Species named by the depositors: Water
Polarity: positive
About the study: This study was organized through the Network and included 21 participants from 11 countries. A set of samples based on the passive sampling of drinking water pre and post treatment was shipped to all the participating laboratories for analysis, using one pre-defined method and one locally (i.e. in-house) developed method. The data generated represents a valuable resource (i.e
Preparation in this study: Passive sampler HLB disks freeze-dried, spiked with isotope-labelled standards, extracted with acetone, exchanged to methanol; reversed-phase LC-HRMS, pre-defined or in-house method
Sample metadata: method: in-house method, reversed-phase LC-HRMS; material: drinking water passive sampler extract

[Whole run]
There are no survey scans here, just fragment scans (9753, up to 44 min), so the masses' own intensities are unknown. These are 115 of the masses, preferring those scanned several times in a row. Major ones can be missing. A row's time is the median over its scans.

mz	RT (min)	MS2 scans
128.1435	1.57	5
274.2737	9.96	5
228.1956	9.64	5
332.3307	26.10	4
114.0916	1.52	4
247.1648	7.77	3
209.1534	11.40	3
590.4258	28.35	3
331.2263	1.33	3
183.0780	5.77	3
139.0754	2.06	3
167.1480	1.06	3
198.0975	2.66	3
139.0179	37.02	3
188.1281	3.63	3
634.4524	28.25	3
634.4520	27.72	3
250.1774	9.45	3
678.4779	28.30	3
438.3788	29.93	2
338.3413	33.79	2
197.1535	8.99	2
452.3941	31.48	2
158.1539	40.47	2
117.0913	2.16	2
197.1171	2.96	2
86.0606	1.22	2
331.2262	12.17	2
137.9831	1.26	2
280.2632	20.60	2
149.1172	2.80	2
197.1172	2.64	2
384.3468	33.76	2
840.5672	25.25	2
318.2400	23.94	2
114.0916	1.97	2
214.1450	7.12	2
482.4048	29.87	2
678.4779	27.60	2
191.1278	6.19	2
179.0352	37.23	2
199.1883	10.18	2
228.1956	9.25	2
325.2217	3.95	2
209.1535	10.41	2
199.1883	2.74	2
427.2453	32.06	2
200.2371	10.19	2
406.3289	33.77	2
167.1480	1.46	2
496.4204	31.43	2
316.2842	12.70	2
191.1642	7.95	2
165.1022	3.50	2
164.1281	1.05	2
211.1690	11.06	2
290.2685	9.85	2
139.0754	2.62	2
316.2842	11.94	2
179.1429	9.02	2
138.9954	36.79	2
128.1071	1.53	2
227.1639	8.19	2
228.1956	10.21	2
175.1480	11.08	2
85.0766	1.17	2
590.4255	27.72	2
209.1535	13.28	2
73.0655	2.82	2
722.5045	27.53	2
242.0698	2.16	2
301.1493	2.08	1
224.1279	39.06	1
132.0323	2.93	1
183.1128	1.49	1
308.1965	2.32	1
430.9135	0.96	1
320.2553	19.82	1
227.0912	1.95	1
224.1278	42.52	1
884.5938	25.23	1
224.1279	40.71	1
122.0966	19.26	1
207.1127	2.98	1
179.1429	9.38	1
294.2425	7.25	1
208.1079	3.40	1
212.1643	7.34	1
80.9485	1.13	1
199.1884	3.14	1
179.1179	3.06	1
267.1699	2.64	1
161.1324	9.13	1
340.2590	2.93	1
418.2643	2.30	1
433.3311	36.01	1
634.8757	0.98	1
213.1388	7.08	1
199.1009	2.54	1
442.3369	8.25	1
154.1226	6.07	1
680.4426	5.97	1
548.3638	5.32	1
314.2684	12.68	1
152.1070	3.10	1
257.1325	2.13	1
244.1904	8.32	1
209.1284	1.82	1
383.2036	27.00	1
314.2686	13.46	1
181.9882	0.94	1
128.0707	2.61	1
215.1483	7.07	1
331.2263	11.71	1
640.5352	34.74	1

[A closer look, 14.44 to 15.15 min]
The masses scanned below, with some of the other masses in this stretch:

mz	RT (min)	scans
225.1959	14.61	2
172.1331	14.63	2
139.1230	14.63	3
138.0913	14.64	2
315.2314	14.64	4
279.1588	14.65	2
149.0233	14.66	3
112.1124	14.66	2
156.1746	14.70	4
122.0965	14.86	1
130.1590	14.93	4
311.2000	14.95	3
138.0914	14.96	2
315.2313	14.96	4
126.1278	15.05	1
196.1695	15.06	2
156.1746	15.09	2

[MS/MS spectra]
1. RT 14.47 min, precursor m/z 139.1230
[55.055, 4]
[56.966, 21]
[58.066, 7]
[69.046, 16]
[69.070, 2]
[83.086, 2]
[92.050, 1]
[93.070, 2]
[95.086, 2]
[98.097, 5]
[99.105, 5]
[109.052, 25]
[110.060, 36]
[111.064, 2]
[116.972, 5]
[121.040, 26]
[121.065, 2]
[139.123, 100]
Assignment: Tentative composition C8H15N2+. The call may need more than this one scan.

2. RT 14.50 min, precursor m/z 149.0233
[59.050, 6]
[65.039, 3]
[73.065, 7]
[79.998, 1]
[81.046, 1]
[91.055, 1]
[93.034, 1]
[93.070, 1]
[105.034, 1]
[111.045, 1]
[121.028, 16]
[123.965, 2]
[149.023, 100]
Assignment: Composition C8H5O3+; not identified further. Estimated probability 1.00.

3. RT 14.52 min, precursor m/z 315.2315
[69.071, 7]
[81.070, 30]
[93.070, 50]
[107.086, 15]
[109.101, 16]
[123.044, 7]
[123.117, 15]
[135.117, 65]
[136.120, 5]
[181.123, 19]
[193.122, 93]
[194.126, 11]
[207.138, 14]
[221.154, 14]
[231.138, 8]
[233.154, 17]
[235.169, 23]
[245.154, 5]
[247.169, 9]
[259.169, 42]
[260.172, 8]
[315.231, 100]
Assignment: Ion C21H31O2+, likely [M+H]+ of C21H30O2; structure open. Estimated probability 0.95.
Possible structures for C21H30O2 [M+H]+ (probability): delta9-Tetrahydrocannabinol, CCCCCc1cc(O)c2c(c1)OC(C)(C)C1CCC(C)=CC21 (0.21); Cannabidiol, C=C(C)C1CCC(C)=CC1c1c(O)cc(CCCCC)cc1O (0.19); Isotetrahydrocannabinol, C=C(C)C1CCC2(C)CC1c1c(O)cc(CCCCC)cc1O2 (0.04); C=C(C)C1CCC=C(C)C1c1c(O)cc(CCCCC)cc1O (0.04); CC=CC1CCC(C)=CC1c1c(O)cc(CCCCC)cc1O (0.04); other (0.48)

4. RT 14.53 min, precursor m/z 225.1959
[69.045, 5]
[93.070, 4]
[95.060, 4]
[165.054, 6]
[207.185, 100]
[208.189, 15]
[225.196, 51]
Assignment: Ion C13H25N2O+, likely [M+H]+ of C13H24N2O; structure open. Estimated probability 0.96.
Possible structures for C13H24N2O [M+H]+ (probability): 1-(1H-imidazol-2-yl)decan-1-ol, CCCCCCCCCC(O)c1ncc[nH]1 (0.36); 1-(1H-imidazol-2-yl)decan-2-ol, CCCCCCCCC(O)Cc1ncc[nH]1 (0.12); CCCCCCCCCC(O)c1cnc[nH]1 (in silico) (0.04); other (0.48)

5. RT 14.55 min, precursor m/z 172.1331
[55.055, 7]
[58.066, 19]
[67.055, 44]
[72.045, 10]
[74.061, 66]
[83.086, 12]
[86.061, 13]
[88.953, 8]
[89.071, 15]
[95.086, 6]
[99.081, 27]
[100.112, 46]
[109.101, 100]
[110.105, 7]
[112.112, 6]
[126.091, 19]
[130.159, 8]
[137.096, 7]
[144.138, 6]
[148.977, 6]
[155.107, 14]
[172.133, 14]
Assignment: Composition C9H18NO2+; not identified further. Estimated probability 1.00.

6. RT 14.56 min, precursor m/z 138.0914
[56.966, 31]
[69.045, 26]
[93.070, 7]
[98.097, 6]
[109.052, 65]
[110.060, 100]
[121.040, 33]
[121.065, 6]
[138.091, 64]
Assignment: Ion C8H12NO+, likely [M+H]+ of C8H11NO; structure open. Estimated probability 0.95.
Possible structures for C8H11NO [M+H]+ (probability): 4-(ethylamino)phenol, CCNc1ccc(O)cc1 (0.15); other (0.85)

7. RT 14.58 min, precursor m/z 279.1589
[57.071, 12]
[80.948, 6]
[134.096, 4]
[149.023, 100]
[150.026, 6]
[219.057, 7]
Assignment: Ion C16H23O4+, likely [M+H]+ of C16H22O4; structure open. Estimated probability 0.98. Likely class: Benzene and substituted derivatives.

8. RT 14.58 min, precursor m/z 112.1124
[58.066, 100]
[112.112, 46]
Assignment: Tentative composition C7H14N+. The call may need more than this one scan. Estimated probability 0.57.
Possible structures for C7H14N [M]+ (probability): 1,1-dimethyl-3,6-dihydro-2H-pyridin-1-ium, C[N+]1(C)CC=CCC1 (0.22); other (0.78)

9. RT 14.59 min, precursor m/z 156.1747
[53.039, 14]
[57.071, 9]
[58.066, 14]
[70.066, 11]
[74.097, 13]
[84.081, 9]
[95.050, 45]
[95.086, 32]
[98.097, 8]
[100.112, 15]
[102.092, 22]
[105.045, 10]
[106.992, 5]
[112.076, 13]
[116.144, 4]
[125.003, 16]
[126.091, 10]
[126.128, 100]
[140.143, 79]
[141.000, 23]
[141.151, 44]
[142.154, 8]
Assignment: Composition C10H22N+; not identified further. Estimated probability 1.00.
Possible structures for C10H22N [M]+ (probability): 1,1,4,4-tetramethylazepan-1-ium, CC1(C)CCC[N+](C)(C)CC1 (0.09); 1,1,2,2,3,3-hexamethylpyrrolidin-1-ium, CC1(C)CC[N+](C)(C)C1(C)C (0.04); other (0.87)

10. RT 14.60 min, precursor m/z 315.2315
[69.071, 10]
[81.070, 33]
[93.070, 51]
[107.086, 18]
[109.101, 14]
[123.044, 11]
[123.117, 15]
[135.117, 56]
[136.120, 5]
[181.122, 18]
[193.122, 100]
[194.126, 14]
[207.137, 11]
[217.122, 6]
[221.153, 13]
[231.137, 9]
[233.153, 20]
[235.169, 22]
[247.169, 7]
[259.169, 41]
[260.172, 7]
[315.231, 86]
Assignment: Ion C21H31O2+, likely [M+H]+ of C21H30O2; structure open. Estimated probability 0.95.
Possible structures for C21H30O2 [M+H]+ (probability): delta9-Tetrahydrocannabinol, CCCCCc1cc(O)c2c(c1)OC(C)(C)C1CCC(C)=CC21 (0.21); Cannabidiol, C=C(C)C1CCC(C)=CC1c1c(O)cc(CCCCC)cc1O (0.19); Isotetrahydrocannabinol, C=C(C)C1CCC2(C)CC1c1c(O)cc(CCCCC)cc1O2 (0.04); C=C(C)C1CCC=C(C)C1c1c(O)cc(CCCCC)cc1O (0.04); CC=CC1CCC(C)=CC1c1c(O)cc(CCCCC)cc1O (0.04); other (0.48)

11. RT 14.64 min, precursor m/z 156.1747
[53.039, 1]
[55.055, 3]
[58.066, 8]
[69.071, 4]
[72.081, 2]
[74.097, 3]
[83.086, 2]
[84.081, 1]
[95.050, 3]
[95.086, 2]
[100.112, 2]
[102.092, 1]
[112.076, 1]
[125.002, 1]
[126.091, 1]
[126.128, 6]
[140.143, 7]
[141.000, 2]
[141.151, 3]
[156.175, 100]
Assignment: Composition C10H22N+; not identified further. Estimated probability 1.00.
Possible structures for C10H22N [M]+ (probability): 1,1,4,4-tetramethylazepan-1-ium, CC1(C)CCC[N+](C)(C)CC1 (0.10); 1,1,2,2,3,3-hexamethylpyrrolidin-1-ium, CC1(C)CC[N+](C)(C)C1(C)C (0.04); other (0.86)

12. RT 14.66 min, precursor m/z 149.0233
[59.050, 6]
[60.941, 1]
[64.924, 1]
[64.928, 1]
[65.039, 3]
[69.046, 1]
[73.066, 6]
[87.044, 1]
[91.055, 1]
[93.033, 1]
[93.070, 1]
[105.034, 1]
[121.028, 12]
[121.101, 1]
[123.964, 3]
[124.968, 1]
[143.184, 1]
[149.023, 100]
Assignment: Composition C8H5O3+; not identified further. Estimated probability 1.00.

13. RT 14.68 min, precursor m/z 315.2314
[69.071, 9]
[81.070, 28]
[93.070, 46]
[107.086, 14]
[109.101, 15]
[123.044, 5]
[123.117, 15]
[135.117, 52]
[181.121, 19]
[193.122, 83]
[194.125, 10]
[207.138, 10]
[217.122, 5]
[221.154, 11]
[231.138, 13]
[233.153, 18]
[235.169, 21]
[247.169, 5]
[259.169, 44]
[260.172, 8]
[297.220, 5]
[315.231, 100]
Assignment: Ion C21H31O2+, likely [M+H]+ of C21H30O2; structure open. Estimated probability 0.95.
Possible structures for C21H30O2 [M+H]+ (probability): delta9-Tetrahydrocannabinol, CCCCCc1cc(O)c2c(c1)OC(C)(C)C1CCC(C)=CC21 (0.21); Cannabidiol, C=C(C)C1CCC(C)=CC1c1c(O)cc(CCCCC)cc1O (0.19); Isotetrahydrocannabinol, C=C(C)C1CCC2(C)CC1c1c(O)cc(CCCCC)cc1O2 (0.04); C=C(C)C1CCC=C(C)C1c1c(O)cc(CCCCC)cc1O (0.04); CC=CC1CCC(C)=CC1c1c(O)cc(CCCCC)cc1O (0.04); other (0.48)

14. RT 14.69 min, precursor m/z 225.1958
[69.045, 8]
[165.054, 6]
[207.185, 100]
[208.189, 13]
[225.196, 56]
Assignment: Ion C13H25N2O+, likely [M+H]+ of C13H24N2O; structure open. Estimated probability 0.95.
Possible structures for C13H24N2O [M+H]+ (probability): 1-(1H-imidazol-2-yl)decan-1-ol, CCCCCCCCCC(O)c1ncc[nH]1 (0.36); 1-(1H-imidazol-2-yl)decan-2-ol, CCCCCCCCC(O)Cc1ncc[nH]1 (0.12); CCCCCCCCCC(O)c1cnc[nH]1 (in silico) (0.04); other (0.48)

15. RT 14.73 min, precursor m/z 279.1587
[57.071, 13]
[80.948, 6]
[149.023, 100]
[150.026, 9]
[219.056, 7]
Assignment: [M+H]+ of C16H22O4; a weak lead is Dibutyl phthalate, CCCCOC(=O)c1ccccc1C(=O)OCCCC or something close to it. Estimated probability 0.63. Likely class: Benzene and substituted derivatives. This scan alone may not settle the call.

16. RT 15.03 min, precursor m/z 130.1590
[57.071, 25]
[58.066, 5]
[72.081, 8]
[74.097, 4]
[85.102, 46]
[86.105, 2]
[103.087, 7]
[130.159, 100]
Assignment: Composition C8H20N+; not identified further. Estimated probability 0.97. Likely class: Organonitrogen compounds.

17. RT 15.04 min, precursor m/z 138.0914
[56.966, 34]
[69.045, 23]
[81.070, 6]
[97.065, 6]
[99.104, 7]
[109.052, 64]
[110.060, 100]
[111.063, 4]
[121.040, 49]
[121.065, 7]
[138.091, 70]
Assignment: Ion C8H12NO+, likely [M+H]+ of C8H11NO; structure open. Estimated probability 0.95.
Possible structures for C8H11NO [M+H]+ (probability): 4-(ethylamino)phenol, CCNc1ccc(O)cc1 (0.15); other (0.85)

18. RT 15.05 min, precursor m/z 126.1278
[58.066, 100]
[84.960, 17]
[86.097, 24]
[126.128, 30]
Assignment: Composition C8H16N+; not identified further. May be an in-source fragment. Estimated probability 0.98.

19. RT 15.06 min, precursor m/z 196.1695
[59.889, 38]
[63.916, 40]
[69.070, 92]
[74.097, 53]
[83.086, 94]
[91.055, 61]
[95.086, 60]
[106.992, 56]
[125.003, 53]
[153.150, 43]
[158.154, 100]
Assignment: Composition C12H22NO+; not identified further. Estimated probability 0.99.

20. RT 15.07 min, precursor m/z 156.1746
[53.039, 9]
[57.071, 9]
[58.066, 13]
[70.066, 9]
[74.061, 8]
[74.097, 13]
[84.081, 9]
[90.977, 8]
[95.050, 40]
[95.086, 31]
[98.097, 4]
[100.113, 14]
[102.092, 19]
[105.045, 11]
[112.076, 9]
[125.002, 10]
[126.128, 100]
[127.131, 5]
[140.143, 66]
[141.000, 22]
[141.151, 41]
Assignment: Composition C10H22N+; not identified further. Estimated probability 0.98.

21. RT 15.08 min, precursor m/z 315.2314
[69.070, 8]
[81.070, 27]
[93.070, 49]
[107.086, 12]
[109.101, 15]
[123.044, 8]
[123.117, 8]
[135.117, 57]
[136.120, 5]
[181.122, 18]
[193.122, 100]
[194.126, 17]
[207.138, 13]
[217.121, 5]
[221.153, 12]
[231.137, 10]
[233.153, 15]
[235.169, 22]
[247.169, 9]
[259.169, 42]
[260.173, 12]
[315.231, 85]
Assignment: Ion C21H31O2+, likely [M+H]+ of C21H30O2; structure open. Estimated probability 0.95.
Possible structures for C21H30O2 [M+H]+ (probability): delta9-Tetrahydrocannabinol, CCCCCc1cc(O)c2c(c1)OC(C)(C)C1CCC(C)=CC21 (0.21); Cannabidiol, C=C(C)C1CCC(C)=CC1c1c(O)cc(CCCCC)cc1O (0.19); Isotetrahydrocannabinol, C=C(C)C1CCC2(C)CC1c1c(O)cc(CCCCC)cc1O2 (0.04); C=C(C)C1CCC=C(C)C1c1c(O)cc(CCCCC)cc1O (0.04); CC=CC1CCC(C)=CC1c1c(O)cc(CCCCC)cc1O (0.04); other (0.48)

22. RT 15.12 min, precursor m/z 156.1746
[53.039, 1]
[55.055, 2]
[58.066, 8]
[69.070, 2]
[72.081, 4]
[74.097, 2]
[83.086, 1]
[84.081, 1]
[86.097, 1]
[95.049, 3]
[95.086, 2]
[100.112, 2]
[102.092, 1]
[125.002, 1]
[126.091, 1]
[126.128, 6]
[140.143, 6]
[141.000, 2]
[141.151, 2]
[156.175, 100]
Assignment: Composition C10H22N+; not identified further. Estimated probability 1.00.
Possible structures for C10H22N [M]+ (probability): 1,1,4,4-tetramethylazepan-1-ium, CC1(C)CCC[N+](C)(C)CC1 (0.10); 1,1,2,2,3,3-hexamethylpyrrolidin-1-ium, CC1(C)CC[N+](C)(C)C1(C)C (0.04); other (0.86)

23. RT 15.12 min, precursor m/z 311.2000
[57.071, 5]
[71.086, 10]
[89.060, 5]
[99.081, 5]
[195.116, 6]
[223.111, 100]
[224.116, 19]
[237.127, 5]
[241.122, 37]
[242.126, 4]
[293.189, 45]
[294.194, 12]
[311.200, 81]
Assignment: Cannabinol, CCCCCc1cc(O)c2c(c1)OC(C)(C)c1ccc(C)cc1-2 or a close isomer (C21H26O2, [M+H]+). Estimated probability 0.98. Likely class: Benzopyrans.
Possible structures for C21H26O2 [M+H]+ (probability): Cannabinol, CCCCCc1cc(O)c2c(c1)OC(C)(C)c1ccc(C)cc1-2 (0.37); Cannabinodiol, C=C(C)c1ccc(C)cc1-c1c(O)cc(CCCCC)cc1O (0.05); 6,6,10-trimethyl-3-pentylbenzo[c]chromen-1-ol, CCCCCc1cc(O)c2c(c1)OC(C)(C)c1cccc(C)c1-2 (0.04); other (0.54)

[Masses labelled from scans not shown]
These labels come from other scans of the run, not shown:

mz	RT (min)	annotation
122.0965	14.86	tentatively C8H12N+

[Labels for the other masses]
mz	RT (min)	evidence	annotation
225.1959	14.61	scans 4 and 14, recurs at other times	probably C13H24N2O [M+H]+ (perhaps background, or a peak's tail)
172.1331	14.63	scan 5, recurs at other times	C9H18NO2+ (perhaps background, or a peak's tail)
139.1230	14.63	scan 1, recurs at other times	tentatively C8H15N2+ (perhaps background, or a peak's tail)
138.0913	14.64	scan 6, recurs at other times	probably C8H11NO [M+H]+ (perhaps background, or a peak's tail)
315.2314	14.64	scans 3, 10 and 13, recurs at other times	probably C21H30O2 [M+H]+ (perhaps background, or a peak's tail)
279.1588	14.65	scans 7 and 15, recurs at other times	tentatively Dibutyl phthalate or an isomer, C16H22O4 [M+H]+, usually a lab contaminant (perhaps background, or a peak's tail)
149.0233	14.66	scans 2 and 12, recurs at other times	C8H5O3+ (perhaps background, or a peak's tail)
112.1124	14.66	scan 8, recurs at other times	tentatively C7H14N+ (perhaps background, or a peak's tail)
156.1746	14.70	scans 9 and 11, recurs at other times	C10H22N+ (perhaps background, or a peak's tail)
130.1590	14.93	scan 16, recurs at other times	C8H20N+ (perhaps background, or a peak's tail)
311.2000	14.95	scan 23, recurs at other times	Cannabinol or an isomer, C21H26O2 [M+H]+ (perhaps background, or a peak's tail)
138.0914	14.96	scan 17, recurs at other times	probably C8H11NO [M+H]+ (perhaps background, or a peak's tail)
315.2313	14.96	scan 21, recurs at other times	probably C21H30O2 [M+H]+ (perhaps background, or a peak's tail)
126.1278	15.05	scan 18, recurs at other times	probably C8H16N+ (perhaps background, or a peak's tail)
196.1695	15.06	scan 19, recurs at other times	C12H22NO+ (perhaps background, or a peak's tail)
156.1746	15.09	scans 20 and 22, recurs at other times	C10H22N+ (perhaps background, or a peak's tail)